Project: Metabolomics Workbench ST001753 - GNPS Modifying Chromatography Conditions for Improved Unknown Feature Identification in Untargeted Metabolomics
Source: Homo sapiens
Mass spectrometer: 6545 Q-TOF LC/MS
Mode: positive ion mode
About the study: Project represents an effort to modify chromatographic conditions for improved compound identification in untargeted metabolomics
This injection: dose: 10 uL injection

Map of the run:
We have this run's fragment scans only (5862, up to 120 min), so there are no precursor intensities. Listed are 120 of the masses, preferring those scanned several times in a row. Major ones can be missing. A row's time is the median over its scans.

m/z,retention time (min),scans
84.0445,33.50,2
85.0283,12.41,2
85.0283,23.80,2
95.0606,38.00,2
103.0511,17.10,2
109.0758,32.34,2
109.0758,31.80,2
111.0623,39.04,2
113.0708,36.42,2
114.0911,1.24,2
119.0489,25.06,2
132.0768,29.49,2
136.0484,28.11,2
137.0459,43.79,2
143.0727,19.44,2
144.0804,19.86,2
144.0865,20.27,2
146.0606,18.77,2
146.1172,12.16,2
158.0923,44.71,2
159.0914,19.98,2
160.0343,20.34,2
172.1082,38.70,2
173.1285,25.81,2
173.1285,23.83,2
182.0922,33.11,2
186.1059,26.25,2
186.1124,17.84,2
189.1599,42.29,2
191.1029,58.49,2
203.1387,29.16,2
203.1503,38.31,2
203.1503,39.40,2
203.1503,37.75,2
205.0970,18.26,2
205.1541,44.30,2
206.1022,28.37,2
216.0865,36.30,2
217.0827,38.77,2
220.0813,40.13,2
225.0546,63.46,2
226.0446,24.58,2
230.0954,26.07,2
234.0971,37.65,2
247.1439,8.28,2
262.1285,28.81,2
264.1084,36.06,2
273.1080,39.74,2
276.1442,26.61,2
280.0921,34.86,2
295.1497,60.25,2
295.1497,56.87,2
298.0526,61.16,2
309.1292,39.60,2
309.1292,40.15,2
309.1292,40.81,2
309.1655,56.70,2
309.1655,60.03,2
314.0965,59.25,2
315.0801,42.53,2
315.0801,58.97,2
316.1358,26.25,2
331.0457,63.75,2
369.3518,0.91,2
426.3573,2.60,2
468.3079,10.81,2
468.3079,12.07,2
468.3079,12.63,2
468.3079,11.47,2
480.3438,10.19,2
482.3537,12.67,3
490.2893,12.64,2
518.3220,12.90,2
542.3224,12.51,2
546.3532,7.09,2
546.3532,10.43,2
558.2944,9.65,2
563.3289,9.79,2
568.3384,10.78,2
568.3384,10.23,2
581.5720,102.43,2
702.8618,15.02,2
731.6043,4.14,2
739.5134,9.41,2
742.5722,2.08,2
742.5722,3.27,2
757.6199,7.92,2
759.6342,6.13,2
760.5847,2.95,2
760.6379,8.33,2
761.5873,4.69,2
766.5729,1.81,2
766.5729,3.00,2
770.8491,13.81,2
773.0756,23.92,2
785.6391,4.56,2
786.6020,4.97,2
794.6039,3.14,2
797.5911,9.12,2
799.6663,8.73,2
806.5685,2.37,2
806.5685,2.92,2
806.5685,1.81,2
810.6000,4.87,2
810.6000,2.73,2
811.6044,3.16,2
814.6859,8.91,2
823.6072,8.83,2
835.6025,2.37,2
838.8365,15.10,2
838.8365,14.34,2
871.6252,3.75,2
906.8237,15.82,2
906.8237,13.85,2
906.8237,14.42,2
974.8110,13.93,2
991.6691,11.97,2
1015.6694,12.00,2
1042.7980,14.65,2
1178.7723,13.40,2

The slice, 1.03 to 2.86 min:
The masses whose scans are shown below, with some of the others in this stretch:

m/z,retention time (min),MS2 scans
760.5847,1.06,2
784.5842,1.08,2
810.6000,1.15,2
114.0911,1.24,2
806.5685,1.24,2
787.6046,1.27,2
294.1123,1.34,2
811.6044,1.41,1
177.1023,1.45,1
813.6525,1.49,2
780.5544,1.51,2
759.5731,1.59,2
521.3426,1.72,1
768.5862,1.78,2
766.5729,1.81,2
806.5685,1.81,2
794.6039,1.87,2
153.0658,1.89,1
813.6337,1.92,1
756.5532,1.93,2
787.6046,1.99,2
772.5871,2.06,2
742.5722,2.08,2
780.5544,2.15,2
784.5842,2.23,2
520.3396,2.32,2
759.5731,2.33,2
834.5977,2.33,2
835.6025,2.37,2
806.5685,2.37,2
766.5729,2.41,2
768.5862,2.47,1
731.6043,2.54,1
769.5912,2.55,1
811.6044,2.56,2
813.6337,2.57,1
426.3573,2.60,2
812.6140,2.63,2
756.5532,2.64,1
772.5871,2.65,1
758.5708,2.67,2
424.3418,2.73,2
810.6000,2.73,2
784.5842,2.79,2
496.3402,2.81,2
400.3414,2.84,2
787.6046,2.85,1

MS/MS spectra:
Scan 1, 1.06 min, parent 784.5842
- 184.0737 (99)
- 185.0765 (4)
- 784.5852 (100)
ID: C44H83NO8P+; most likely C44H82NO8P as [M+H]+. No structure assigned. Class: Glycerophospholipids.
Peak formulas, by exact mass:
  184.0737 C5H15NO4P+
  784.5852 C44H83NO8P+ (precursor)

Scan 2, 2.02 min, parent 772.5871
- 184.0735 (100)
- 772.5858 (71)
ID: C43H83NO8P+; most likely C43H82NO8P as [M+H]+. No structure assigned. Class: Glycerophospholipids.
Peak formulas, by exact mass:
  184.0735 C5H15NO4P+
  772.5858 C43H83NO8P+ (precursor)

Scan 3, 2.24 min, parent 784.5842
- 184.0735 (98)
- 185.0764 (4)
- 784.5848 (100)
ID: C44H83NO8P+; most likely C44H82NO8P as [M+H]+. No structure assigned. Class: Glycerophospholipids.
Peak formulas, by exact mass:
  184.0735 C5H15NO4P+
  784.5848 C44H83NO8P+ (precursor)

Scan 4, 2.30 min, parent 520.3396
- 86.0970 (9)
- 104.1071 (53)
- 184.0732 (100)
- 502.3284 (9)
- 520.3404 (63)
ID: Lipid: LPC 18:2 (C26H50NO7P, [M+H]+). Double-bond position and branching are not determined.
Peak formulas, by exact mass:
  86.0970 C5H12N+
  104.1071 C5H14NO+
  184.0732 C5H15NO4P+
  502.3284 C26H49NO6P+ (H2O lost)
  520.3404 C26H51NO7P+ (precursor)

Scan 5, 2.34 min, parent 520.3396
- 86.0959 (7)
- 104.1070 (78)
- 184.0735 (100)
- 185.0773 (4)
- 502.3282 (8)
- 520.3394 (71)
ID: Level 3: LPC 18:2 | C26H50NO7P | [M+H]+.
Peak formulas, by exact mass:
  86.0959 C5H12N+
  104.1070 C5H14NO+
  184.0735 C5H15NO4P+
  502.3282 C26H49NO6P+ (H2O lost)
  520.3394 C26H51NO7P+ (precursor)

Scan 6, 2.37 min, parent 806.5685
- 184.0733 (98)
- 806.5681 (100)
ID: [M+H]+ of PC 38:6, C46H80NO8P.
Peak formulas, by exact mass:
  184.0733 C5H15NO4P+
  806.5681 C46H81NO8P+ (precursor)

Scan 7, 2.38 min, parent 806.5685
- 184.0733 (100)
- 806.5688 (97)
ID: C46H81NO8P+; most likely C46H80NO8P as [M+H]+. No structure assigned. Class: Glycerophospholipids.
Peak formulas, by exact mass:
  184.0733 C5H15NO4P+
  806.5688 C46H81NO8P+ (precursor)

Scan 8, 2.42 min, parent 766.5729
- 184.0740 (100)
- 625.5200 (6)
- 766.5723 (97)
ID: Lipid: PC O-36:5 (C44H80NO7P, [M+H]+).
Peak formulas, by exact mass:
  184.0740 C5H15NO4P+
  625.5200 C41H69O4+
  766.5723 C44H81NO7P+ (precursor)

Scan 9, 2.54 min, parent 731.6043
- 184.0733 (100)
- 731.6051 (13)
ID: [M+H]+ of SM 36:1;O2, C41H83N2O6P (rule-based lipid annotation).
Peak formulas, by exact mass:
  184.0733 C5H15NO4P+
  731.6051 C41H84N2O6P+ (precursor)

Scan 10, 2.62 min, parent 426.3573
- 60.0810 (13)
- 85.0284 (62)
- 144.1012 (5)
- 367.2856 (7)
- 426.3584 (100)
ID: Composition C25H48NO4+; not identified further. Class: Fatty Acyls.
Peak formulas, by exact mass:
  60.0810 C3H10N+
  85.0284 C4H5O2+
  144.1012 C7H14NO2+
  426.3584 C25H48NO4+ (precursor)

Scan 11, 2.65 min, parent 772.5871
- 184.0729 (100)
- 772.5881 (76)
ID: C43H83NO8P+; most likely C43H82NO8P as [M+H]+. No structure assigned. Class: Glycerophospholipids. A better scan would help confirm this.
Peak formulas, by exact mass:
  184.0729 C5H15NO4P+
  772.5881 C43H83NO8P+ (precursor)

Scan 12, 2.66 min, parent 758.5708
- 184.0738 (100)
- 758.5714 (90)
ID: C42H81NO8P+; most likely C42H80NO8P as [M+H]+. No structure assigned. Class: Glycerophospholipids.
Peak formulas, by exact mass:
  184.0738 C5H15NO4P+
  758.5714 C42H81NO8P+ (precursor)

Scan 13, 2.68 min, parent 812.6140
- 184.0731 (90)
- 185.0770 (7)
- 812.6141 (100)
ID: [M+H]+ of PC 38:3, C46H86NO8P (rule-based lipid annotation).
Peak formulas, by exact mass:
  184.0731 C5H15NO4P+
  812.6141 C46H87NO8P+ (precursor)

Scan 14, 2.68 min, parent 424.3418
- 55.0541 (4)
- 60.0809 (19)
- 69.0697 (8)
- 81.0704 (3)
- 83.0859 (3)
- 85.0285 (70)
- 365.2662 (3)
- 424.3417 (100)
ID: Composition C25H46NO4+; not identified further. Class: Fatty Acyls.
Peak formulas, by exact mass:
  55.0541 C4H7+
  60.0809 C3H10N+
  69.0697 C5H9+
  81.0704 C6H9+
  83.0859 C6H11+
  85.0285 C4H5O2+
  424.3417 C25H46NO4+ (precursor)

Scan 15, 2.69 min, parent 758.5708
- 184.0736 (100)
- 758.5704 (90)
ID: C42H81NO8P+; most likely C42H80NO8P as [M+H]+. No structure assigned. Class: Glycerophospholipids.
Peak formulas, by exact mass:
  184.0736 C5H15NO4P+
  758.5704 C42H81NO8P+ (precursor)

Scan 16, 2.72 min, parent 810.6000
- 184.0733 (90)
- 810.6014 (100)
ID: [M+H]+ of PC 38:4, C46H84NO8P.
Peak formulas, by exact mass:
  184.0733 C5H15NO4P+
  810.6014 C46H85NO8P+ (precursor)

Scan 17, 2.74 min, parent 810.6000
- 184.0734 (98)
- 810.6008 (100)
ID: C46H85NO8P+; most likely C46H84NO8P as [M+H]+. No structure assigned. Class: Glycerophospholipids.
Peak formulas, by exact mass:
  184.0734 C5H15NO4P+
  810.6008 C46H85NO8P+ (precursor)

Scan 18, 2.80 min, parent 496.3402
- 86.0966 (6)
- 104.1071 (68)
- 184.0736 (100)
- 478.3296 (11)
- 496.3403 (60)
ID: Lipid: LPC 16:0 (C24H50NO7P, [M+H]+).
Peak formulas, by exact mass:
  86.0966 C5H12N+
  104.1071 C5H14NO+
  184.0736 C5H15NO4P+
  478.3296 C24H49NO6P+ (H2O lost)
  496.3403 C24H51NO7P+ (precursor)

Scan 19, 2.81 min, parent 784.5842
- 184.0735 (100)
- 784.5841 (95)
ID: C44H83NO8P+; most likely C44H82NO8P as [M+H]+. No structure assigned. Class: Glycerophospholipids.
Peak formulas, by exact mass:
  184.0735 C5H15NO4P+
  784.5841 C44H83NO8P+ (precursor)

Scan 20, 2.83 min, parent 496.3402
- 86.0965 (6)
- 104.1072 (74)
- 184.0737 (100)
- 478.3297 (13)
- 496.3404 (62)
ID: Level 3: LPC 16:0 | C24H50NO7P | [M+H]+.
Peak formulas, by exact mass:
  86.0965 C5H12N+
  104.1072 C5H14NO+
  184.0737 C5H15NO4P+
  478.3297 C24H49NO6P+ (H2O lost)
  496.3404 C24H51NO7P+ (precursor)

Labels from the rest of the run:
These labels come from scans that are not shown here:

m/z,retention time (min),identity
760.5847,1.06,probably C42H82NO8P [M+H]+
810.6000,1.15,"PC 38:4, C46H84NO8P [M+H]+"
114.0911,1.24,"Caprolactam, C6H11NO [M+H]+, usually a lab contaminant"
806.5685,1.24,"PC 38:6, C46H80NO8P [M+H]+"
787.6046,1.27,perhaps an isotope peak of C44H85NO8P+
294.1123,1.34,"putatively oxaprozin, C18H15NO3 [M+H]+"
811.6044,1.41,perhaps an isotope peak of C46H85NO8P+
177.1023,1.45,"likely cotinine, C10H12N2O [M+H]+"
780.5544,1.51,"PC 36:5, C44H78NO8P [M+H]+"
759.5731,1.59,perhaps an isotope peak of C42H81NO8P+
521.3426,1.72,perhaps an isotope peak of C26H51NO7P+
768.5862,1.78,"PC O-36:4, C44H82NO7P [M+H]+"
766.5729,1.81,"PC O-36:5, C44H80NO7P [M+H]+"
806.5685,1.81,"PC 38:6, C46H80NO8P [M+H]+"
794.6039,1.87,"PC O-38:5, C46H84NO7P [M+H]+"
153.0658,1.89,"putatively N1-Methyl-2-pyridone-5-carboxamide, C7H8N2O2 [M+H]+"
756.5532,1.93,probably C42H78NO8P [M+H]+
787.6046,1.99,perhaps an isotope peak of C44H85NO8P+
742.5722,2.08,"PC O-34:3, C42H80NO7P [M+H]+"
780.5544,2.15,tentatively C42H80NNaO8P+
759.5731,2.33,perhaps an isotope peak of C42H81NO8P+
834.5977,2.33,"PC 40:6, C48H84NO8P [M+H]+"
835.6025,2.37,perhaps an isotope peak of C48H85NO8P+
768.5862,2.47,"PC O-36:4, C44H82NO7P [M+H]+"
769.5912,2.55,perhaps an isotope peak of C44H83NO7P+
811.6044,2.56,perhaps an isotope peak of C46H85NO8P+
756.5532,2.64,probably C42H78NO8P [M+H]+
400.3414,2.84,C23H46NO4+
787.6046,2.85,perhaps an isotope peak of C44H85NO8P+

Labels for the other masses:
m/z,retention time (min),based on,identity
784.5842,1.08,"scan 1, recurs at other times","probably C44H82NO8P [M+H]+ (perhaps background, or a peak's tail)"
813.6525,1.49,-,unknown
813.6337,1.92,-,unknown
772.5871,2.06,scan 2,probably C43H82NO8P [M+H]+
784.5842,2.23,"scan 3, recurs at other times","probably C44H82NO8P [M+H]+ (perhaps background, or a peak's tail)"
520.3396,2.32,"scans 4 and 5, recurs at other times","LPC 18:2, C26H50NO7P [M+H]+ (perhaps background, or a peak's tail)"
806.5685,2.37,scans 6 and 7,"PC 38:6, C46H80NO8P [M+H]+"
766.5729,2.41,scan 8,"PC O-36:5, C44H80NO7P [M+H]+"
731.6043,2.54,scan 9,"SM 36:1;O2, C41H83N2O6P [M+H]+"
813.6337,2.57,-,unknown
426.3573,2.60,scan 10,C25H48NO4+
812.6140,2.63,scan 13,"PC 38:3, C46H86NO8P [M+H]+"
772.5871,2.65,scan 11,probably C43H82NO8P [M+H]+
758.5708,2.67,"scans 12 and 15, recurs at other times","probably C42H80NO8P [M+H]+ (perhaps background, or a peak's tail)"
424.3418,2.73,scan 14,C25H46NO4+
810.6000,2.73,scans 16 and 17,"PC 38:4, C46H84NO8P [M+H]+"
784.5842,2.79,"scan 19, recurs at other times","probably C44H82NO8P [M+H]+ (perhaps background, or a peak's tail)"
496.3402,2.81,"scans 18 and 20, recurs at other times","LPC 16:0, C24H50NO7P [M+H]+ (perhaps background, or a peak's tail)"